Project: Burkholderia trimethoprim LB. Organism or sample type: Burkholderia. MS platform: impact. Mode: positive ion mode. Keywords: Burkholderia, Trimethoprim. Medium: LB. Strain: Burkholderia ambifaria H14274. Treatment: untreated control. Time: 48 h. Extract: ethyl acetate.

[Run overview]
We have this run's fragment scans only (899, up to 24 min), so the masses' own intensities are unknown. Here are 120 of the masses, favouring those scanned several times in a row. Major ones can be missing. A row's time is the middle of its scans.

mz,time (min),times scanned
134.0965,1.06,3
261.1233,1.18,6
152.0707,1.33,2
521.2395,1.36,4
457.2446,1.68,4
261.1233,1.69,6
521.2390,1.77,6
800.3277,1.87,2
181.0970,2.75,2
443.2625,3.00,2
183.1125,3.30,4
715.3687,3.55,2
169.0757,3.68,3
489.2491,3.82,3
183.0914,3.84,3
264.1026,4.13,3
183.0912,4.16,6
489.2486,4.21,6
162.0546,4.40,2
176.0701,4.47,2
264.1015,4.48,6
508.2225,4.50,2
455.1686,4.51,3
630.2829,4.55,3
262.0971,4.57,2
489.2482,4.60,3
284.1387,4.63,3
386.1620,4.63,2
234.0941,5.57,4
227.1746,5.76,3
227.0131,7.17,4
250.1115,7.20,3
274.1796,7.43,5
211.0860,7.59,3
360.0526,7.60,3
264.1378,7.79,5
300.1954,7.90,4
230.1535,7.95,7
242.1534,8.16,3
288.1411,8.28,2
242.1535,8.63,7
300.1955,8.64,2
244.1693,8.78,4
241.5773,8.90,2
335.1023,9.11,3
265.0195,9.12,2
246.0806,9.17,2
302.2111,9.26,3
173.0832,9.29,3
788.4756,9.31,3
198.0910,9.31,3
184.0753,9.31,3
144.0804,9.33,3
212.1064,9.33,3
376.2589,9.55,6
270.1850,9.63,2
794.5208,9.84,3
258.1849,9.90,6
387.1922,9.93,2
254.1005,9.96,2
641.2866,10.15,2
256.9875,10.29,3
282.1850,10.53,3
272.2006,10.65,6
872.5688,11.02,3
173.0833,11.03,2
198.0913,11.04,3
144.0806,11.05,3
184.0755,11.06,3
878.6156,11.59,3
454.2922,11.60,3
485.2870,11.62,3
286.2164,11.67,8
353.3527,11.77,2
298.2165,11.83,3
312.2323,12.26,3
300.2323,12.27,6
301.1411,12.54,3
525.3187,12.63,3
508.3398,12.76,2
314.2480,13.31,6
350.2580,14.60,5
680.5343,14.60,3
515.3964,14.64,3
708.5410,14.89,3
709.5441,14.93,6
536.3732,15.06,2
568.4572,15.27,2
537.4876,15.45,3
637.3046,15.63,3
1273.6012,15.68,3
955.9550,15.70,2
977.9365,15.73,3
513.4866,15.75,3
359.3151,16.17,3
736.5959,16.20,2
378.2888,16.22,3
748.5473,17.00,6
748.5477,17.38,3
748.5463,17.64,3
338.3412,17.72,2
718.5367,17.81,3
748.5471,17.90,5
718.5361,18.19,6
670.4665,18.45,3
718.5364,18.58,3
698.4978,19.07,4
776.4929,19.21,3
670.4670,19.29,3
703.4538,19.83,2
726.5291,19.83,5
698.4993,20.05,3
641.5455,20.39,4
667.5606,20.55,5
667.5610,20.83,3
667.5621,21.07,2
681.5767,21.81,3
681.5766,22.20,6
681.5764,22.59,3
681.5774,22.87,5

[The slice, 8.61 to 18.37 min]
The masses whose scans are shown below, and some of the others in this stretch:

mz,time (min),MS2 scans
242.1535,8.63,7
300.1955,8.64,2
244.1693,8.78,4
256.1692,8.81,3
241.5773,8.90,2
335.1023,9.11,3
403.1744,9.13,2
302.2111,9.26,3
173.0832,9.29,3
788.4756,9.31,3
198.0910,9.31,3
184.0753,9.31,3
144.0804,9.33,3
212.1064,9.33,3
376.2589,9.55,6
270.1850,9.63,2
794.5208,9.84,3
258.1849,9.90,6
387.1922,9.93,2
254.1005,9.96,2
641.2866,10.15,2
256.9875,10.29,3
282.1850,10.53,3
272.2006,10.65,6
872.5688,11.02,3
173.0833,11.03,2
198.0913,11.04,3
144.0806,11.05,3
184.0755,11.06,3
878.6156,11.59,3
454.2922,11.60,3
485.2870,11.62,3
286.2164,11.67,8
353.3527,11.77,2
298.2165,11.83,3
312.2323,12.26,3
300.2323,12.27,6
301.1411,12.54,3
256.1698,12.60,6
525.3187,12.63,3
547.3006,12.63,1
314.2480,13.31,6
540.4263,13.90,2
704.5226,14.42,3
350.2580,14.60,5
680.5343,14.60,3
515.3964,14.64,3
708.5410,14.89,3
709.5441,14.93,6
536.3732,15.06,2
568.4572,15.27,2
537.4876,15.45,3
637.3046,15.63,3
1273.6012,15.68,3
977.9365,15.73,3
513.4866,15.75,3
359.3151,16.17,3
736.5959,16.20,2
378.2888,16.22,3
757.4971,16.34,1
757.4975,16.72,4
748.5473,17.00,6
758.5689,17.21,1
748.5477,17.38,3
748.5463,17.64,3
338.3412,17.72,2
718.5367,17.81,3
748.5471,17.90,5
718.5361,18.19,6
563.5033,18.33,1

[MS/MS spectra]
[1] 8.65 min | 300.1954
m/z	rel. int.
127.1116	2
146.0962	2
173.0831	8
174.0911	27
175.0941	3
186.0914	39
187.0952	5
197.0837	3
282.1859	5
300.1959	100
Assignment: Ion C19H26NO2+, likely [M+H]+ of C19H25NO2; structure open. Likely class: Quinolines and derivatives.
Possible structures for C19H25NO2 [M+H]+ (probability):
- 1-hydroxy-3-methyl-2-[(E)-non-2-enyl]quinolin-4-one, CCCCCCC=CCc1c(C)c(=O)c2ccccc2n1O: 16%
- 1-methyl-2-(8-oxononyl)quinolin-4-one, CC(=O)CCCCCCCc1cc(=O)c2ccccc2n1C: 3%
- CCCCCCC1OC1Cc1[nH]c2ccccc2c(=O)c1C (in silico): 3%
- not listed: 78%
Assigned peaks:
- 127.1116 C8H15O+
- 146.0962 C10H12N+
- 173.0831 C11H11NO+•
- 174.0911 C11H12NO+
- 186.0914 C12H12NO+
- 282.1859 C19H24NO+ (H2O lost)
- 300.1959 C19H26NO2+ precursor

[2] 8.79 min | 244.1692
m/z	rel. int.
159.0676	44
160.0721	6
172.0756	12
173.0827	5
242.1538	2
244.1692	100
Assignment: Putatively HHQ (C16H21NO, [M+H]+): CCCCCCCc1cc(=O)c2ccccc2[nH]1. (Organoheterocyclic compounds > Quinolines and derivatives).
Assigned peaks:
- 159.0676 C10H9NO+•
- 172.0756 C11H10NO+ (piece *CCc1cc(=O)c2ccccc2[nH]1)
- 173.0827 C11H11NO+•
- 244.1692 C16H22NO+ precursor

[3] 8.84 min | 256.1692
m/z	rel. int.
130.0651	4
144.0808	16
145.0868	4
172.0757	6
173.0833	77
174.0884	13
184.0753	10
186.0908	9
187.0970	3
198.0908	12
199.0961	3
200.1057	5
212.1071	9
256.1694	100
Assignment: Ion formula C17H22NO+; adduct and structure open.
Assigned peaks:
- 130.0651 C9H8N+
- 144.0808 C10H10N+
- 172.0757 C11H10NO+ (C6H12 lost)
- 173.0833 C11H11NO+•
- 184.0753 C12H10NO+ (C5H12 lost)
- 186.0908 C12H12NO+ (C5H10 lost)
- 198.0908 C13H12NO+ (C4H10 lost)
- 212.1071 C14H14NO+ (C3H8 lost)
- 256.1694 C17H22NO+ precursor

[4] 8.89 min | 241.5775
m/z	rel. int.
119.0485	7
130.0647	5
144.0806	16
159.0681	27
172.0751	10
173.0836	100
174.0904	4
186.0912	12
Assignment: Unassigned.

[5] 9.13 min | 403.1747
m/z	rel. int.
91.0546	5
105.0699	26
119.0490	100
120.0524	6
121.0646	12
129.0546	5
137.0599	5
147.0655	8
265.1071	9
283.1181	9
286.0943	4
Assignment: Ion C22H27O7+, likely [M+H]+ of C22H26O7; structure open. Likely class: Benzene and substituted derivatives.
Possible structures for C22H26O7 [M+H]+ (probability):
- Cc1ccc(C2OC3COC(c4ccc(CO)cc4)OC3C(C(O)CO)O2)cc1 (in silico): 6%
- Cc1ccc(C2OCC3OC(c4ccc(CO)cc4)OC(C(O)CO)C3O2)cc1 (in silico): 4%
- Cc1ccc(C(=O)OCC(O)C(O)C(O)C2COC(c3ccc(C)cc3)O2)cc1 (in silico): 4%
- not listed: 86%
Assigned peaks:
- 91.0546 C7H7+
- 105.0699 C8H9+
- 119.0490 C8H7O+
- 121.0646 C8H9O+
- 129.0546 C6H9O3+
- 137.0599 C8H9O2+
- 147.0655 C6H11O4+
- 265.1071 C14H17O5+
- 283.1181 C14H19O6+

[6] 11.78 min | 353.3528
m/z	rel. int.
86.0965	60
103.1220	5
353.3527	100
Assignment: Ion formula C22H45N2O+; adduct and structure open.
Assigned peaks:
- 86.0965 C5H12N+
- 103.1220 C5H15N2+
- 353.3527 C22H45N2O+ precursor

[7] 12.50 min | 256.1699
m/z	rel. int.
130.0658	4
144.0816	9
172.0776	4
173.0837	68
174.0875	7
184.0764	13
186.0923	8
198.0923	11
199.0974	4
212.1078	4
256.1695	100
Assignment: Ion formula C17H22NO+; adduct and structure open. Likely class: Quinolines and derivatives.
Assigned peaks:
- 130.0658 C9H8N+
- 144.0816 C10H10N+
- 173.0837 C11H11NO+•
- 184.0764 C12H10NO+ (C5H12 lost)
- 186.0923 C12H12NO+ (C5H10 lost)
- 198.0923 C13H12NO+ (C4H10 lost)
- 212.1078 C14H14NO+ (C3H8 lost)
- 256.1695 C17H22NO+ precursor

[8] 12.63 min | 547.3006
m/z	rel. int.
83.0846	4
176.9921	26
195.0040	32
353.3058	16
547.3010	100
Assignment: Ion formula C25H49NaO9P+; adduct and structure open. Likely class: Glycerophospholipids. This ion alone may not settle the call.
Assigned peaks:
- 83.0846 C6H11+
- 176.9921 C3H7NaO5P+
- 353.3058 C22H41O3+
- 547.3010 C25H49NaO9P+ precursor

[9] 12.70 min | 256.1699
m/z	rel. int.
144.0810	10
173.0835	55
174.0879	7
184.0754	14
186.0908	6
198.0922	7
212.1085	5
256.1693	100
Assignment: Ion formula C17H22NO+; adduct and structure open. Likely class: Quinolines and derivatives.
Assigned peaks:
- 144.0810 C10H10N+
- 173.0835 C11H11NO+•
- 184.0754 C12H10NO+ (C5H12 lost)
- 186.0908 C12H12NO+ (C5H10 lost)
- 198.0922 C13H12NO+ (C4H10 lost)
- 256.1693 C17H22NO+ precursor

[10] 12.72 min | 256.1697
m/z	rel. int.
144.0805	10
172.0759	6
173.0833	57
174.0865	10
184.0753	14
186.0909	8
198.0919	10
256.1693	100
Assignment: C17H21NO, seen as [M+H]+. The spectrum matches 2-(2-Heptenyl)-3-methyl-4-quinolinol, CCCCC=CCc1[nH]c2ccccc2c(=O)c1C (MSI level 2). Belongs to Quinolines and derivatives.
Assigned peaks:
- 144.0805 C10H10N+
- 172.0759 C11H10NO+ (piece *Cc1[nH]c2ccccc2c(=O)c1C)
- 173.0833 C11H11NO+•
- 184.0753 C12H10NO+ (C5H12 lost)
- 186.0909 C12H12NO+ (C5H10 lost)
- 198.0919 C13H12NO+ (piece *C=CCc1[nH]c2ccccc2c(=O)c1C)
- 256.1693 C17H22NO+ precursor

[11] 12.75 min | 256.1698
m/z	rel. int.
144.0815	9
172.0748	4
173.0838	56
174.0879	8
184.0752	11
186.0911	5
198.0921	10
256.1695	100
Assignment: [M+H]+ of 2-(2-Heptenyl)-3-methyl-4-quinolinol (C17H21NO); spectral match. CCCCC=CCc1[nH]c2ccccc2c(=O)c1C. (Organoheterocyclic compounds / Quinolines and derivatives).
Assigned peaks:
- 144.0815 C10H10N+
- 172.0748 C11H10NO+ (piece *Cc1[nH]c2ccccc2c(=O)c1C)
- 173.0838 C11H11NO+•
- 184.0752 C12H10NO+ (C5H12 lost)
- 186.0911 C12H12NO+ (C5H10 lost)
- 198.0921 C13H12NO+ (piece *C=CCc1[nH]c2ccccc2c(=O)c1C)
- 256.1695 C17H22NO+ precursor

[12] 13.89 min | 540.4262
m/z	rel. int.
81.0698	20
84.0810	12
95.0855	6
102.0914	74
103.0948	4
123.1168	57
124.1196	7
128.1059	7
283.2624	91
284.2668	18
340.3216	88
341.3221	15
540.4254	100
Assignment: Ion C31H58NO6+, likely [M+H]+ of C31H57NO6; structure open. Likely class: Fatty Acyls.
Possible structures for C31H57NO6 [M+H]+ (probability):
- CCCCCCCCCCCCCCCC(=O)OCCN1C(C)(C)CC(OC(=O)CCC(=O)O)CC1(C)C (in silico): 23%
- not listed: 77%
Assigned peaks:
- 81.0698 C6H9+
- 84.0810 C5H10N+
- 95.0855 C7H11+
- 102.0914 C5H12NO+
- 123.1168 C9H15+
- 283.2624 C18H35O2+
- 340.3216 C21H42NO2+
- 540.4254 C31H58NO6+ precursor

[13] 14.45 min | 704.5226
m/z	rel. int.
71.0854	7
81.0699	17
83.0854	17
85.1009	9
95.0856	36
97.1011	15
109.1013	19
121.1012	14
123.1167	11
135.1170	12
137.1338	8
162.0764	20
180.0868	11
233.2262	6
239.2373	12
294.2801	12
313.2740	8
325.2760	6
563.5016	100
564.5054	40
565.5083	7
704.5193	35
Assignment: [M+H]+ of PE 33:1, C38H74NO8P (rule-based lipid annotation).
Assigned peaks:
- 71.0854 C5H11+
- 81.0699 C6H9+
- 83.0854 C6H11+
- 85.1009 C6H13+
- 95.0856 C7H11+
- 97.1011 C7H13+
- 109.1013 C8H13+
- 121.1012 C9H13+
- 123.1167 C9H15+
- 135.1170 C10H15+
- 162.0764 C6H12NO4+
- 180.0868 C6H14NO5+
- 233.2262 C17H29+
- 239.2373 C16H31O+
- 294.2801 C19H36NO+
- 313.2740 C19H37O3+
- 563.5016 C36H67O4+
- 704.5193 C38H75NO8P+ precursor

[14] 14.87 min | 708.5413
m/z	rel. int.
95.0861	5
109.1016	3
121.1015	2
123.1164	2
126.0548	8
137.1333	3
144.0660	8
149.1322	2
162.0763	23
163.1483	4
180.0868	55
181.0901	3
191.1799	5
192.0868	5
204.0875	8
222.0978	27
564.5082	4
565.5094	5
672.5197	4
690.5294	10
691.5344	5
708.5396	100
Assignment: [M+H]+ of Bacteriohopanetetrol carbapseudopentose ether (C41H73NO8); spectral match. CC(CCC(O)C(O)C(O)COC1C(N)C(O)C(O)C1(O)CO)C1CCC2(C)C1CCC1(C)C2CCC2C3(C)CCCC(C)(C)C3CCC21C.
Assigned peaks:
- 95.0861 C7H11+
- 109.1016 C8H13+
- 123.1164 C9H15+
- 126.0548 C6H8NO2+
- 137.1333 C10H17+
- 144.0660 C6H10NO3+
- 149.1322 C11H17+
- 162.0763 C6H12NO4+ (piece *C1C(N)C(O)C(O)C1(O)CO)
- 163.1483 C12H19+
- 180.0868 C6H14NO5+ (piece *OC1C(N)C(O)C(O)C1(O)CO)
- 191.1799 C14H23+
- 204.0875 C8H14NO5+
- 222.0978 C8H16NO6+ (piece *C(O)COC1C(N)C(O)C(O)C1(O)CO)
- 690.5294 C41H72NO7+ (H2O lost)
- 708.5396 C41H74NO8+ precursor

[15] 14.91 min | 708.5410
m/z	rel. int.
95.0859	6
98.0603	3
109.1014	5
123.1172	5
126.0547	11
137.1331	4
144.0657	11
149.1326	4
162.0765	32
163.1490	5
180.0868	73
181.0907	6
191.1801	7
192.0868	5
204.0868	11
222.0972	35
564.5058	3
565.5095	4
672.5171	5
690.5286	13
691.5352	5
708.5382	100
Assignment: Bacteriohopanetetrol carbapseudopentose ether, C41H73NO8, [M+H]+, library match (level 2). SMILES CC12CCC3C(C)(C)CCCC3(C)C1CCC1C3(C)CCC(C(C)CCC(O)C(O)C(O)COC4C(N)C(O)C(O)C4(O)CO)C3CCC12C.
Assigned peaks:
- 95.0859 C7H11+
- 109.1014 C8H13+
- 123.1172 C9H15+
- 126.0547 C6H8NO2+
- 137.1331 C10H17+
- 144.0657 C6H10NO3+
- 149.1326 C11H17+
- 162.0765 C6H12NO4+ (piece *C1C(N)C(O)C(O)C1(O)CO)
- 163.1490 C12H19+
- 180.0868 C6H14NO5+ (piece *OC1C(N)C(O)C(O)C1(O)CO)
- 191.1801 C14H23+
- 204.0868 C8H14NO5+
- 222.0972 C8H16NO6+ (piece *C(O)COC1C(N)C(O)C(O)C1(O)CO)
- 690.5286 C41H72NO7+ (H2O lost)
- 708.5382 C41H74NO8+ precursor

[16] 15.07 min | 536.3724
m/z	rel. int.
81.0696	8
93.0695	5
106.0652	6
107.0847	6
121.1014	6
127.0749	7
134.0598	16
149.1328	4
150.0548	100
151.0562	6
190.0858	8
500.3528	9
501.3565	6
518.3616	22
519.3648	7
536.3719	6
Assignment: The ion is best explained as C34H50NO4+.
Assigned peaks:
- 81.0696 C6H9+
- 93.0695 C7H9+
- 106.0652 C7H8N+
- 107.0847 C8H11+
- 121.1014 C9H13+
- 127.0749 C7H11O2+
- 134.0598 C8H8NO+
- 149.1328 C11H17+
- 150.0548 C8H8NO2+
- 190.0858 C11H12NO2+
- 500.3528 C34H46NO2+ (2 H2O lost)
- 518.3616 C34H48NO3+ (H2O lost)
- 536.3719 C34H50NO4+ precursor

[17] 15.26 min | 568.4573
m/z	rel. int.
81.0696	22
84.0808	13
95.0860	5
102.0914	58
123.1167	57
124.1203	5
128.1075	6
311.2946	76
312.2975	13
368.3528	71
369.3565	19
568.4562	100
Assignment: Ion C33H62NO6+, likely [M+H]+ of C33H61NO6; structure open. Likely class: Fatty Acyls.
Possible structures for C33H61NO6 [M+H]+ (probability):
- CCCCCCCCCCCCCCCCCC(=O)OCCN1C(C)(C)CC(OC(=O)CCC(=O)O)CC1(C)C (in silico): 22%
- not listed: 78%
Assigned peaks:
- 81.0696 C6H9+
- 84.0808 C5H10N+
- 95.0860 C7H11+
- 102.0914 C5H12NO+
- 123.1167 C9H15+
- 128.1075 C7H14NO+
- 311.2946 C20H39O2+
- 368.3528 C23H46NO2+
- 568.4562 C33H62NO6+ precursor

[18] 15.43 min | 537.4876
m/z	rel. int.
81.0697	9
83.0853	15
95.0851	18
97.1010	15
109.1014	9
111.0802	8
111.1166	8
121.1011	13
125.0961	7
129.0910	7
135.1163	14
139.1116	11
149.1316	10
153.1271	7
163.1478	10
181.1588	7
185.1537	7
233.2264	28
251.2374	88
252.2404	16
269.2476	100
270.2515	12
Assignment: Ion formula C34H65O4+; adduct and structure open. Likely class: Fatty Acyls.
Assigned peaks:
- 81.0697 C6H9+
- 83.0853 C6H11+
- 95.0851 C7H11+
- 97.1010 C7H13+
- 109.1014 C8H13+
- 111.0802 C7H11O+
- 111.1166 C8H15+
- 121.1011 C9H13+
- 125.0961 C8H13O+
- 129.0910 C7H13O2+
- 135.1163 C10H15+
- 139.1116 C9H15O+
- 149.1316 C11H17+
- 153.1271 C10H17O+
- 163.1478 C12H19+
- 181.1588 C12H21O+
- 185.1537 C11H21O2+
- 233.2264 C17H29+
- 251.2374 C17H31O+
- 269.2476 C17H33O2+

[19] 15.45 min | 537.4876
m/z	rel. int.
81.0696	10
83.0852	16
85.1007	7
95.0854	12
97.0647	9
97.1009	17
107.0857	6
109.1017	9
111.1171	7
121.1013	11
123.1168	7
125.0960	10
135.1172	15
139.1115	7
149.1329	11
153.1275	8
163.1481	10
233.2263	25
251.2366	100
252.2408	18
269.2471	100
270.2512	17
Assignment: Ion formula C34H65O4+; adduct and structure open. Likely class: Fatty Acyls.
Assigned peaks:
- 81.0696 C6H9+
- 83.0852 C6H11+
- 85.1007 C6H13+
- 95.0854 C7H11+
- 97.0647 C6H9O+
- 97.1009 C7H13+
- 107.0857 C8H11+
- 109.1017 C8H13+
- 111.1171 C8H15+
- 121.1013 C9H13+
- 123.1168 C9H15+
- 125.0960 C8H13O+
- 135.1172 C10H15+
- 139.1115 C9H15O+
- 149.1329 C11H17+
- 153.1275 C10H17O+
- 163.1481 C12H19+
- 233.2263 C17H29+
- 251.2366 C17H31O+
- 269.2471 C17H33O2+

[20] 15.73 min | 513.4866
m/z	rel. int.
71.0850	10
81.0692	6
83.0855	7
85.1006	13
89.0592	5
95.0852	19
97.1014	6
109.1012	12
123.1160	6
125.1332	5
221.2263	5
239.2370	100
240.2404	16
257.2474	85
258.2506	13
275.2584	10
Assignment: Ion formula C32H65O4+; adduct and structure open.
Assigned peaks:
- 71.0850 C5H11+
- 81.0692 C6H9+
- 83.0855 C6H11+
- 85.1006 C6H13+
- 95.0852 C7H11+
- 97.1014 C7H13+
- 109.1012 C8H13+
- 123.1160 C9H15+
- 125.1332 C9H17+
- 221.2263 C16H29+
- 239.2370 C16H31O+
- 257.2474 C16H33O2+
- 275.2584 C16H35O3+

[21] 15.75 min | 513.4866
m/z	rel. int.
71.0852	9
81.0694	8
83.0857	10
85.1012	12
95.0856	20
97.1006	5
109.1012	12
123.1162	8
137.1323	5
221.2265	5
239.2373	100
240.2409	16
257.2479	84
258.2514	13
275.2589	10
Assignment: Ion formula C32H65O4+; adduct and structure open. Likely class: Fatty Acyls.
Assigned peaks:
- 71.0852 C5H11+
- 81.0694 C6H9+
- 83.0857 C6H11+
- 85.1012 C6H13+
- 95.0856 C7H11+
- 97.1006 C7H13+
- 109.1012 C8H13+
- 123.1162 C9H15+
- 137.1323 C10H17+
- 221.2265 C16H29+
- 239.2373 C16H31O+
- 257.2479 C16H33O2+
- 275.2589 C16H35O3+

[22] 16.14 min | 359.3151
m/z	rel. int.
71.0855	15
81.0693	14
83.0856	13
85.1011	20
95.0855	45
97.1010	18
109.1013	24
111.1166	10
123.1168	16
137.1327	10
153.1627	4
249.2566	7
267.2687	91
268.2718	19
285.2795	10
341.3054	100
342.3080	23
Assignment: C21H42O4, [M+H]+: MG 18:0 or an isomer (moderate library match). The spectrum gives chain length, not branching or attachment site. Compound class: monoacylglycerol.
Assigned peaks:
- 71.0855 C5H11+
- 81.0693 C6H9+
- 83.0856 C6H11+
- 85.1011 C6H13+
- 95.0855 C7H11+
- 97.1010 C7H13+
- 109.1013 C8H13+
- 111.1166 C8H15+
- 123.1168 C9H15+
- 137.1327 C10H17+
- 249.2566 C18H33+
- 267.2687 C18H35O+ (C3H8O3 lost)
- 285.2795 C18H37O2+ (C3H6O2 lost)
- 341.3054 C21H41O3+ (H2O lost)

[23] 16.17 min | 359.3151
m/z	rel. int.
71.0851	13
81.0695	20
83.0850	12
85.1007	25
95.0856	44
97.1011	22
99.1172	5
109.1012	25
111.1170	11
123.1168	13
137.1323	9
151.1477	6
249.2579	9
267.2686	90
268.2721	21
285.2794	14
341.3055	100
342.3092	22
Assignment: Tentative: MG 18:0 (C21H42O4, [M+H]+). (monoacylglycerol).
Assigned peaks:
- 71.0851 C5H11+
- 81.0695 C6H9+
- 83.0850 C6H11+
- 85.1007 C6H13+
- 95.0856 C7H11+
- 97.1011 C7H13+
- 99.1172 C7H15+
- 109.1012 C8H13+
- 111.1170 C8H15+
- 123.1168 C9H15+
- 137.1323 C10H17+
- 151.1477 C11H19+
- 249.2579 C18H33+
- 267.2686 C18H35O+ (C3H8O3 lost)
- 285.2794 C18H37O2+ (C3H6O2 lost)
- 341.3055 C21H41O3+ (H2O lost)

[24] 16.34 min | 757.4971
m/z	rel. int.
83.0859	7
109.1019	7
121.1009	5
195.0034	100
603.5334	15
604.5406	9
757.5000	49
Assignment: Ion C39H75NaO10P+, likely [M+Na]+ of C39H75O10P; structure open. Likely class: Glycerophospholipids.
Assigned peaks:
- 83.0859 C6H11+
- 109.1019 C8H13+
- 121.1009 C9H13+
- 195.0034 C3H9NaO6P+
- 603.5334 C37H72NaO4+
- 757.5000 C39H75NaO10P+ precursor

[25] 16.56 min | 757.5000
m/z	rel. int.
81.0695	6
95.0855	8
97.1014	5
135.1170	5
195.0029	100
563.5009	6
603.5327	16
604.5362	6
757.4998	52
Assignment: Ion C39H75NaO10P+, likely [M+Na]+ of C39H75O10P; structure open. Likely class: Glycerophospholipids.
Assigned peaks:
- 81.0695 C6H9+
- 95.0855 C7H11+
- 97.1014 C7H13+
- 135.1170 C10H15+
- 195.0029 C3H9NaO6P+
- 603.5327 C37H72NaO4+
- 757.4998 C39H75NaO10P+ precursor

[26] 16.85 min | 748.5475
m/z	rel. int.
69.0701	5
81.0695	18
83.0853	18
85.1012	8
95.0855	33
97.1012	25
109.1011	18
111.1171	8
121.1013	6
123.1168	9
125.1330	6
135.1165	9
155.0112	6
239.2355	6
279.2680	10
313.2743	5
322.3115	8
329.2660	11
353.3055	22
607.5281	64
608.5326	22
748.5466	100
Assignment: Ion C40H79NO9P+, likely [M+H]+ of C40H78NO9P; structure open. Likely class: Glycerophospholipids.
Assigned peaks:
- 69.0701 C5H9+
- 81.0695 C6H9+
- 83.0853 C6H11+
- 85.1012 C6H13+
- 95.0855 C7H11+
- 97.1012 C7H13+
- 109.1011 C8H13+
- 111.1171 C8H15+
- 121.1013 C9H13+
- 123.1168 C9H15+
- 125.1330 C9H17+
- 135.1165 C10H15+
- 155.0112 C3H8O5P+
- 239.2355 C16H31O+
- 279.2680 C19H35O+
- 313.2743 C19H37O3+
- 322.3115 C21H40NO+
- 353.3055 C22H41O3+
- 607.5281 C38H71O5+
- 748.5466 C40H79NO9P+ precursor

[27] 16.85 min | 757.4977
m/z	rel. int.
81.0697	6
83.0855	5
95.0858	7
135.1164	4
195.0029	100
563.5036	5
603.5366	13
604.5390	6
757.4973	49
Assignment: Ion C39H75NaO10P+, likely [M+Na]+ of C39H75O10P; structure open. Likely class: Glycerophospholipids.
Assigned peaks:
- 81.0697 C6H9+
- 83.0855 C6H11+
- 95.0858 C7H11+
- 135.1164 C10H15+
- 195.0029 C3H9NaO6P+
- 757.4973 C39H75NaO10P+ precursor

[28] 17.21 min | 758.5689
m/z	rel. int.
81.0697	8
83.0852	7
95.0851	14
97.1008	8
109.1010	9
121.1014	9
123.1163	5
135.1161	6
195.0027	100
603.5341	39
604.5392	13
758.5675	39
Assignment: Ion formula probably C42H81NO8P+. This ion alone may not settle the call.

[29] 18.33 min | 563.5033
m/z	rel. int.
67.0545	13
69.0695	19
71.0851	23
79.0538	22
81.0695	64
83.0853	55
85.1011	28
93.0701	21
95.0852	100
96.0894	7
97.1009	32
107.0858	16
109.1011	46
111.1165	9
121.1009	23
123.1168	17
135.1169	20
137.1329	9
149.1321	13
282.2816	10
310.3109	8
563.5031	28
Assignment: Formula candidates: C36H67O4+ 0.88. Assuming C36H67O4+: assigned product ions: 149.1321 C11H17+, 137.1329 C10H17+, 135.1169 C10H15+, 123.1168 C9H15+, 121.1009 C9H13+, 111.1165 C8H15+, 109.1011 C8H13+, 107.0858 C8H11+, 97.1009 C7H13+, 95.0852 C7H11+, 93.0701 C7H9+, 85.1011 C6H13+, 83.0853 C6H11+, 81.0695 C6H9+, 79.0538 C6H7+, 71.0851 C5H11+, 69.0695 C5H9+, 67.0545 C5H7+.

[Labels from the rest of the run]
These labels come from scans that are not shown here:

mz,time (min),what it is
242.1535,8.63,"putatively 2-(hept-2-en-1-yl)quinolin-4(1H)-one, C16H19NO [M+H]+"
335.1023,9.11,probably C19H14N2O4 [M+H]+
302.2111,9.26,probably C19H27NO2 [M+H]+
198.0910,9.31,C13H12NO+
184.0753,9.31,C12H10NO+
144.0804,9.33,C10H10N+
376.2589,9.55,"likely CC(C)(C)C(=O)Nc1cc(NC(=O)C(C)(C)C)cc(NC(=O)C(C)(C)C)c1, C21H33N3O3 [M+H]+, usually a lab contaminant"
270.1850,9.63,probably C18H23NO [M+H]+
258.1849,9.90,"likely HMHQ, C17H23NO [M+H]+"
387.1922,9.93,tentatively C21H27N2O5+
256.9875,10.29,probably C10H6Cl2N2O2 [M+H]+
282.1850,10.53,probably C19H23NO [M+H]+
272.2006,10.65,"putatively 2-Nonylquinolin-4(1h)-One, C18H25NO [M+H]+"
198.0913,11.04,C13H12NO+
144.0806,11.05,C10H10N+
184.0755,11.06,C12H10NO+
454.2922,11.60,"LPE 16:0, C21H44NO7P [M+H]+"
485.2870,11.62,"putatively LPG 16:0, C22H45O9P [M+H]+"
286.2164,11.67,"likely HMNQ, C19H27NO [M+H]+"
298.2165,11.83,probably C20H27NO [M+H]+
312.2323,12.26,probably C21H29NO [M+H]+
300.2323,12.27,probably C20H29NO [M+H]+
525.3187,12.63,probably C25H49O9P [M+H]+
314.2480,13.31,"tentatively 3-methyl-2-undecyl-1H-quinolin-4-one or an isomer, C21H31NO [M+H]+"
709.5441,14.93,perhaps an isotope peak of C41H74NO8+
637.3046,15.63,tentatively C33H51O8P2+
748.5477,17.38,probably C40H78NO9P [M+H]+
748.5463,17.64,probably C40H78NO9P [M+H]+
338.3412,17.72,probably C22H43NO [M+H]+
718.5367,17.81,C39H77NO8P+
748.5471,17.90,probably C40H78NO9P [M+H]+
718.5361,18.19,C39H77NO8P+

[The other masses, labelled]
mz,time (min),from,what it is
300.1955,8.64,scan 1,probably C19H25NO2 [M+H]+
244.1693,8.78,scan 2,"putatively HHQ, C16H21NO [M+H]+"
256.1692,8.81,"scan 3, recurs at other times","C17H22NO+ (perhaps background, or a peak's tail)"
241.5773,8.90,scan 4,unknown
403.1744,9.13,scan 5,probably C22H26O7 [M+H]+
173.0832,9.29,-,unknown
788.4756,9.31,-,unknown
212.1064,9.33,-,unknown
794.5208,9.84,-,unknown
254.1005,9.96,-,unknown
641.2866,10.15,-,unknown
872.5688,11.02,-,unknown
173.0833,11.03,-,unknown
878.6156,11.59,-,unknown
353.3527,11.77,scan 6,C22H45N2O+
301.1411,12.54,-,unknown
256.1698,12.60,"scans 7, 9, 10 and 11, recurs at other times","putatively 2-(2-Heptenyl)-3-methyl-4-quinolinol, C17H21NO [M+H]+ (perhaps background, or a peak's tail)"
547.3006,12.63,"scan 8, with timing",probably [M+Na]+ of the molecule that gives 525.3187 (C25H49O9P)
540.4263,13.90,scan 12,probably C31H57NO6 [M+H]+
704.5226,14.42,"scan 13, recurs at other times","PE 33:1, C38H74NO8P [M+H]+ (perhaps background, or a peak's tail)"
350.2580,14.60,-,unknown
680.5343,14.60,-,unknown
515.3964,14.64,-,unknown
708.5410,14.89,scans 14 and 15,"putatively Bacteriohopanetetrol carbapseudopentose ether, C41H73NO8 [M+H]+"
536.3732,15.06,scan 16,C34H50NO4+
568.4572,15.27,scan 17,probably C33H61NO6 [M+H]+
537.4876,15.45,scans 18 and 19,C34H65O4+
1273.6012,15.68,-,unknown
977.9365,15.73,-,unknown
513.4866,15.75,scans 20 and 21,C32H65O4+
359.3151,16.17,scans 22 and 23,"tentatively MG 18:0 or an isomer, C21H42O4 [M+H]+"
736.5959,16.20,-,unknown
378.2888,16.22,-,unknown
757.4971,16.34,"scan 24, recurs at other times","probably C39H75O10P [M+Na]+ (perhaps background, or a peak's tail)"
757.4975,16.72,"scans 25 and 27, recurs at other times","probably C39H75O10P [M+Na]+ (perhaps background, or a peak's tail)"
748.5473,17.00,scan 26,probably C40H78NO9P [M+H]+
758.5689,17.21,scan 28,tentatively C42H81NO8P+
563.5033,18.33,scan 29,unknown

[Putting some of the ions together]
- At 12.63 min, 2 masses probably come from one molecule, C25H49O9P: 525.3187 [M+H]+ and 547.3006 [M+Na]+.